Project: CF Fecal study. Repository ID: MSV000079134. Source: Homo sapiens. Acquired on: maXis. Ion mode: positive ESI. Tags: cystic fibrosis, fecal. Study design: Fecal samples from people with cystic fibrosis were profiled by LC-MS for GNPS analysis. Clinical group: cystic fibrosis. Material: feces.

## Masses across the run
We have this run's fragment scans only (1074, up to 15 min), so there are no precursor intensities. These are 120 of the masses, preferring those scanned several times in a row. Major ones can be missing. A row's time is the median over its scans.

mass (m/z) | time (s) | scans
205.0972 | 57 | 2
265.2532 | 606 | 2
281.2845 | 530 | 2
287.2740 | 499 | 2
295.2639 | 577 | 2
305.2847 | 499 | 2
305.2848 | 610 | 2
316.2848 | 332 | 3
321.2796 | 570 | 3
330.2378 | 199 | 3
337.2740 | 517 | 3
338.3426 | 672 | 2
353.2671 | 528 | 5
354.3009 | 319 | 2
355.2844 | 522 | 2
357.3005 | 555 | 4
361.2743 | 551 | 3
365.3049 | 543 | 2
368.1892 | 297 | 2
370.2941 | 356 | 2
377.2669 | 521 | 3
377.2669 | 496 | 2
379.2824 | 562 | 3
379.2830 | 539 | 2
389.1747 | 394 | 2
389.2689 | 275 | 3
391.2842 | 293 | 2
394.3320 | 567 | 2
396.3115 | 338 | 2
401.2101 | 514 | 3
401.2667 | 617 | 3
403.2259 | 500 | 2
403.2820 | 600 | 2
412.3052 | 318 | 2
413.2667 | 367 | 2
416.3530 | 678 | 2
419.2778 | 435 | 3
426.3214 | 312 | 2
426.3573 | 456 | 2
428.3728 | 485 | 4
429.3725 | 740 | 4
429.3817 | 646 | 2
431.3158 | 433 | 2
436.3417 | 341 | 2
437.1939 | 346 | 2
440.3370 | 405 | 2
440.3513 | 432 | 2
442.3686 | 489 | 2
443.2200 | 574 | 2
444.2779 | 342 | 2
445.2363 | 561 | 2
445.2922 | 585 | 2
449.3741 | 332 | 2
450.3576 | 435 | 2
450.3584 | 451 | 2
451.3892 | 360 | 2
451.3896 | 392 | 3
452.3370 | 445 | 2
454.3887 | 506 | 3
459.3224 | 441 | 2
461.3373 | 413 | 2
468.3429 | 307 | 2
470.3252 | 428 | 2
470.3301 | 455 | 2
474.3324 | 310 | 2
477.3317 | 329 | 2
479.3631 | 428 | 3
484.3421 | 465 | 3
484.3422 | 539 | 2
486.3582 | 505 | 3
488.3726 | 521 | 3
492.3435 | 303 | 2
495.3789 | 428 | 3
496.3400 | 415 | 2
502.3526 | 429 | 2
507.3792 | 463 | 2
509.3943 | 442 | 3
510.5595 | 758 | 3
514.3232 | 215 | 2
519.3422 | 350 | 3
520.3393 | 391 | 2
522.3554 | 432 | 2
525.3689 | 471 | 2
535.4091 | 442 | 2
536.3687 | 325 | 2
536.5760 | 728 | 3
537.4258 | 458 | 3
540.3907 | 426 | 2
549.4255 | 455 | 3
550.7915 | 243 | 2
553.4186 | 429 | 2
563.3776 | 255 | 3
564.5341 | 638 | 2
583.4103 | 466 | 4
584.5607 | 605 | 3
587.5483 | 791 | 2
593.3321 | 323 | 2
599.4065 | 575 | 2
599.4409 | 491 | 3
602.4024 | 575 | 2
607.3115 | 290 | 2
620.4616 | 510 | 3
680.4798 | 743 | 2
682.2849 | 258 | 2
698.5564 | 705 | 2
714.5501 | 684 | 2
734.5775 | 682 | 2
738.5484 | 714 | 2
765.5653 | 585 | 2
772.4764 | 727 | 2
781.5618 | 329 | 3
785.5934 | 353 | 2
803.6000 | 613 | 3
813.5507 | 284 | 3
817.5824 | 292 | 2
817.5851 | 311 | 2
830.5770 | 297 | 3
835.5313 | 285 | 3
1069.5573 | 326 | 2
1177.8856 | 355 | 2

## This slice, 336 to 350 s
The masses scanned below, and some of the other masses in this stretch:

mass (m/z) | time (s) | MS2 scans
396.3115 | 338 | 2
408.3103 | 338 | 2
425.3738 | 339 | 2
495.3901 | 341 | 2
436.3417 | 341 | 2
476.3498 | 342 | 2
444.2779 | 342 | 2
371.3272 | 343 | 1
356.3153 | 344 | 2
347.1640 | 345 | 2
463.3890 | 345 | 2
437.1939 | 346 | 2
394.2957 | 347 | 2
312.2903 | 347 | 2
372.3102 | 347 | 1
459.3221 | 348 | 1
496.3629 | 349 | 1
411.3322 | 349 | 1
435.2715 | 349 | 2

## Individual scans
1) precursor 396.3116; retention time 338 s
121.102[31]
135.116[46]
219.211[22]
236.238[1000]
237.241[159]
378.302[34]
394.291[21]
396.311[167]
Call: The ion is C23H42NO4+.
Assigned peaks: 396.311 C23H42NO4+ precursor; 236.238 C16H30N+; 135.116 C10H15+

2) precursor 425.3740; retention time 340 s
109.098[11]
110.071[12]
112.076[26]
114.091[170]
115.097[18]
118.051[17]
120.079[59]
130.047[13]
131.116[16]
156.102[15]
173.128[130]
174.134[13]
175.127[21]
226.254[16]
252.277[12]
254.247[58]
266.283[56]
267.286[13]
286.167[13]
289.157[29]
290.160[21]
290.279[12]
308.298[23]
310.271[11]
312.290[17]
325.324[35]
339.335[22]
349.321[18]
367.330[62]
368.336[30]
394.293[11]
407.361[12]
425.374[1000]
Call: Tentative composition C25H49N2O3+.
Assigned peaks: 425.374 C25H49N2O3+ precursor; 367.330 C22H43N2O2+ (loss of C3H6O); 349.321 C22H41N2O+ (loss of C3H8O2); 339.335 C21H43N2O+ (loss of C4H6O2); 312.290 C19H38NO2+; 266.283 C18H36N+; 254.247 C16H32NO+; 226.254 C15H32N+; 173.128 C8H17N2O2+; 156.102 C8H14NO2+; 114.091 C6H12NO+; 112.076 C6H10NO+

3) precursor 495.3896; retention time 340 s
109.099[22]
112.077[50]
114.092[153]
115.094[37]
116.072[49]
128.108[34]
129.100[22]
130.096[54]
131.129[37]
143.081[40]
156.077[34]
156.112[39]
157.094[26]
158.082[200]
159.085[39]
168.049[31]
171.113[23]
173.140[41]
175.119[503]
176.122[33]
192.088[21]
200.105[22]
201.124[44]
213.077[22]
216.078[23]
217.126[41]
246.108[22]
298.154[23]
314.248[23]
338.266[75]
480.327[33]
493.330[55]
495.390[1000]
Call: Small ions: 156.077 C6H10N3O2+, 131.129 C5H15N4+, 128.108 C7H14NO+, 114.092 C6H12NO+.

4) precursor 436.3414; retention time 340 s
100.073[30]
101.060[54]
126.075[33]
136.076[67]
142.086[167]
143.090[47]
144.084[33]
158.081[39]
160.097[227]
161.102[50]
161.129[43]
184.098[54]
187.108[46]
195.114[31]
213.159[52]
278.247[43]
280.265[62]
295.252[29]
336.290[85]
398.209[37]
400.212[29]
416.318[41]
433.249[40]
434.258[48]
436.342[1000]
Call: Tentative composition C26H46NO4+.
Assigned peaks: 436.342 C26H46NO4+ precursor; 336.290 C21H38NO2+; 280.265 C18H34NO+; 278.247 C18H32NO+; 160.097 C7H14NO3+; 158.081 C7H12NO3+; 142.086 C7H12NO2+; 136.076 C8H10NO+; 101.060 C5H9O2+

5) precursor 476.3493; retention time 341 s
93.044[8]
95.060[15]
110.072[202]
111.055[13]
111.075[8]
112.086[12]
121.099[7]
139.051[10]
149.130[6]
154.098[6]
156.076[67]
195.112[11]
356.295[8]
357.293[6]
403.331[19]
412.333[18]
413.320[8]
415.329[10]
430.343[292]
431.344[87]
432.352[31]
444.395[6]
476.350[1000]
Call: The ion is C27H46N3O4+.
Assigned peaks: 476.350 C27H46N3O4+ precursor; 430.343 C26H44N3O2+ (loss of CH2O2); 412.333 C26H42N3O+ (loss of CH2O2 + H2O); 403.331 C25H43N2O2+ (loss of C2H3NO2); 156.076 C6H10N3O2+; 112.086 C5H10N3+; 111.055 C5H7N2O+; 110.072 C5H8N3+; 95.060 C5H7N2+

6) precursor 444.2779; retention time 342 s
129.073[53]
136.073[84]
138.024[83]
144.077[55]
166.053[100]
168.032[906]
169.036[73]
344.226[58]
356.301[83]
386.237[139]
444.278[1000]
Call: Formula candidates: C23H42NO5S+ 0.50.

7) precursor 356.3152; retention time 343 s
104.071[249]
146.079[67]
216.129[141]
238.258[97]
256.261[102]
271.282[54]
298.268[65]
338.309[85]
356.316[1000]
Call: Tentative composition C21H42NO3+.

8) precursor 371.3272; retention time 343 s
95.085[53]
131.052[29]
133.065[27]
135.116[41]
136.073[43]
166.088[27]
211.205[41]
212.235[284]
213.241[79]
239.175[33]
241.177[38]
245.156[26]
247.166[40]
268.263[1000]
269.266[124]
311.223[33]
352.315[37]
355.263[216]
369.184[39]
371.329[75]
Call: The ion is C21H43N2O3+.
Assigned peaks: 371.329 C21H43N2O3+ precursor; 268.263 C17H34NO+; 211.205 C14H27O+; 95.085 C7H11+

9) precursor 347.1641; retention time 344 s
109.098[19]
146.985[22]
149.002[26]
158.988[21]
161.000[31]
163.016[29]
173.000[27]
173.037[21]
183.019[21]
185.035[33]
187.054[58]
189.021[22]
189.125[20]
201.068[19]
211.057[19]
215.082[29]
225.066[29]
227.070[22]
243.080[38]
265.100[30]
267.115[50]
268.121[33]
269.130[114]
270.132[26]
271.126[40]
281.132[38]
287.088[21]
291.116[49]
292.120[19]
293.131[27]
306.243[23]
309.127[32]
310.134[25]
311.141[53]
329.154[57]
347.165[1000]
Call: Losses from the precursor: H2O to 329.154. Formula candidates: C15H27N2O5S+ 0.13.

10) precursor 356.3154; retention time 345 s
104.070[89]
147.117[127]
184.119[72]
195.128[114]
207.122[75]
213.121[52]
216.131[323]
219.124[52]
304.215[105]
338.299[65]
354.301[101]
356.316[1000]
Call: Tentative composition C21H42NO3+. This scan alone may not settle the call.

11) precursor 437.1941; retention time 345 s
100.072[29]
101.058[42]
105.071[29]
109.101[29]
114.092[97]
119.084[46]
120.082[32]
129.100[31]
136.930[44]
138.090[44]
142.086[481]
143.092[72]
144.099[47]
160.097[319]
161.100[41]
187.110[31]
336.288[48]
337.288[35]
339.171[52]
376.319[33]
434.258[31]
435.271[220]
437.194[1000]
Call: Tentative composition C24H30NaO6+. This scan alone may not settle the call.

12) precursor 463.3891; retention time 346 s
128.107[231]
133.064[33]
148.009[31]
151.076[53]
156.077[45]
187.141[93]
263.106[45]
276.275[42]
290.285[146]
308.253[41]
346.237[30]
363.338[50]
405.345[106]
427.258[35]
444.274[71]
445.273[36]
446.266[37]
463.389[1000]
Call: Tentative composition C28H51N2O3+.

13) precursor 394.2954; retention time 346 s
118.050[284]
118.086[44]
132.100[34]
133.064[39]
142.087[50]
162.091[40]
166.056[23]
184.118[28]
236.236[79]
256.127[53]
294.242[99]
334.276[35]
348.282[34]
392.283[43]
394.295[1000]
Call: Tentative composition C23H40NO4+.
Assigned peaks: 394.295 C23H40NO4+ precursor; 294.242 C18H32NO2+; 236.236 C16H30N+; 162.091 C10H12NO+; 133.064 C9H9O+; 118.086 C5H12NO2+; 118.050 C4H8NO3+

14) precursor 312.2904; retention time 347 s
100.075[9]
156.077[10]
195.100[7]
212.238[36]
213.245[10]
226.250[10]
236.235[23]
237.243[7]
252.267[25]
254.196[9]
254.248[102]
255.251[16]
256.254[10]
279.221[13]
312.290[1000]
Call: Formula candidates: C19H38NO2+ 0.32.

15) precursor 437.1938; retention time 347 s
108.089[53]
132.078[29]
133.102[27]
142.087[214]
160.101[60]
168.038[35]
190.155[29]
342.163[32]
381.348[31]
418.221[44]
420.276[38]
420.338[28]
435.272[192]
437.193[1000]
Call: Tentative composition C24H30NaO6+. This scan alone may not settle the call.

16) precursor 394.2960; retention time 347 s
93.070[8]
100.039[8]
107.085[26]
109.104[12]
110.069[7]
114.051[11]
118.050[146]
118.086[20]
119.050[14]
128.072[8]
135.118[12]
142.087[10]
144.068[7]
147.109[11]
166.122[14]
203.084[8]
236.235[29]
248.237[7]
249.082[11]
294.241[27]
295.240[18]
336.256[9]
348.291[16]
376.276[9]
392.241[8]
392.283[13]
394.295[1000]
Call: Tentative composition C23H40NO4+.
Assigned peaks: 394.295 C23H40NO4+ precursor; 348.291 C22H38NO2+ (loss of CH2O2); 295.240 C22H31+; 294.241 C18H32NO2+; 248.237 C17H30N+; 166.122 C10H16NO+; 135.118 C10H15+; 119.050 C8H7O+; 118.086 C5H12NO2+; 118.050 C4H8NO3+; 107.085 C8H11+; 100.039 C4H6NO2+; 93.070 C7H9+

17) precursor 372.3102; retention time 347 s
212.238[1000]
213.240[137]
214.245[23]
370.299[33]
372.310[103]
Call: The ion is C21H42NO4+.
Assigned peaks: 372.310 C21H42NO4+ precursor; 212.238 C14H30N+

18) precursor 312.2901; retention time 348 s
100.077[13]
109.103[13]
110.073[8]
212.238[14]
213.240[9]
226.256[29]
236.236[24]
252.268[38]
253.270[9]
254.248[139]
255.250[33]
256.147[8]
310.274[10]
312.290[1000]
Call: The ion is C19H38NO2+.
Assigned peaks: 312.290 C19H38NO2+ precursor; 254.248 C16H32NO+ (loss of C3H6O); 252.268 C17H34N+ (loss of C2H4O2); 236.236 C16H30N+ (loss of C3H8O2); 212.238 C14H30N+; 100.077 C5H10NO+

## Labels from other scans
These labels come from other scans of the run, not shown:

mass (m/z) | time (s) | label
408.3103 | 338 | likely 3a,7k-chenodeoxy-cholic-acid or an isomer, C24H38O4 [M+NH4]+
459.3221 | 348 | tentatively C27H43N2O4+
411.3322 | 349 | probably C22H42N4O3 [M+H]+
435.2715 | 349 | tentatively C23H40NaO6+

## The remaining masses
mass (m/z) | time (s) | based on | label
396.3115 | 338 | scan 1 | C23H42NO4+
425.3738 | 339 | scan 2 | tentatively C25H49N2O3+
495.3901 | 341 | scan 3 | unknown
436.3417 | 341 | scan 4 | tentatively C26H46NO4+
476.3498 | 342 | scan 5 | C27H46N3O4+
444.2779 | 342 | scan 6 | unknown
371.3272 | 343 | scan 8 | C21H43N2O3+
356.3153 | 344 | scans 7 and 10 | tentatively C21H42NO3+
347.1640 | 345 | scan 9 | unknown
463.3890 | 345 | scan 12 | tentatively C28H51N2O3+
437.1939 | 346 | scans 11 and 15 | tentatively C24H30NaO6+
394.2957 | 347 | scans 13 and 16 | tentatively C23H40NO4+
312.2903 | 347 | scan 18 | C19H38NO2+
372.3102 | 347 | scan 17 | C21H42NO4+
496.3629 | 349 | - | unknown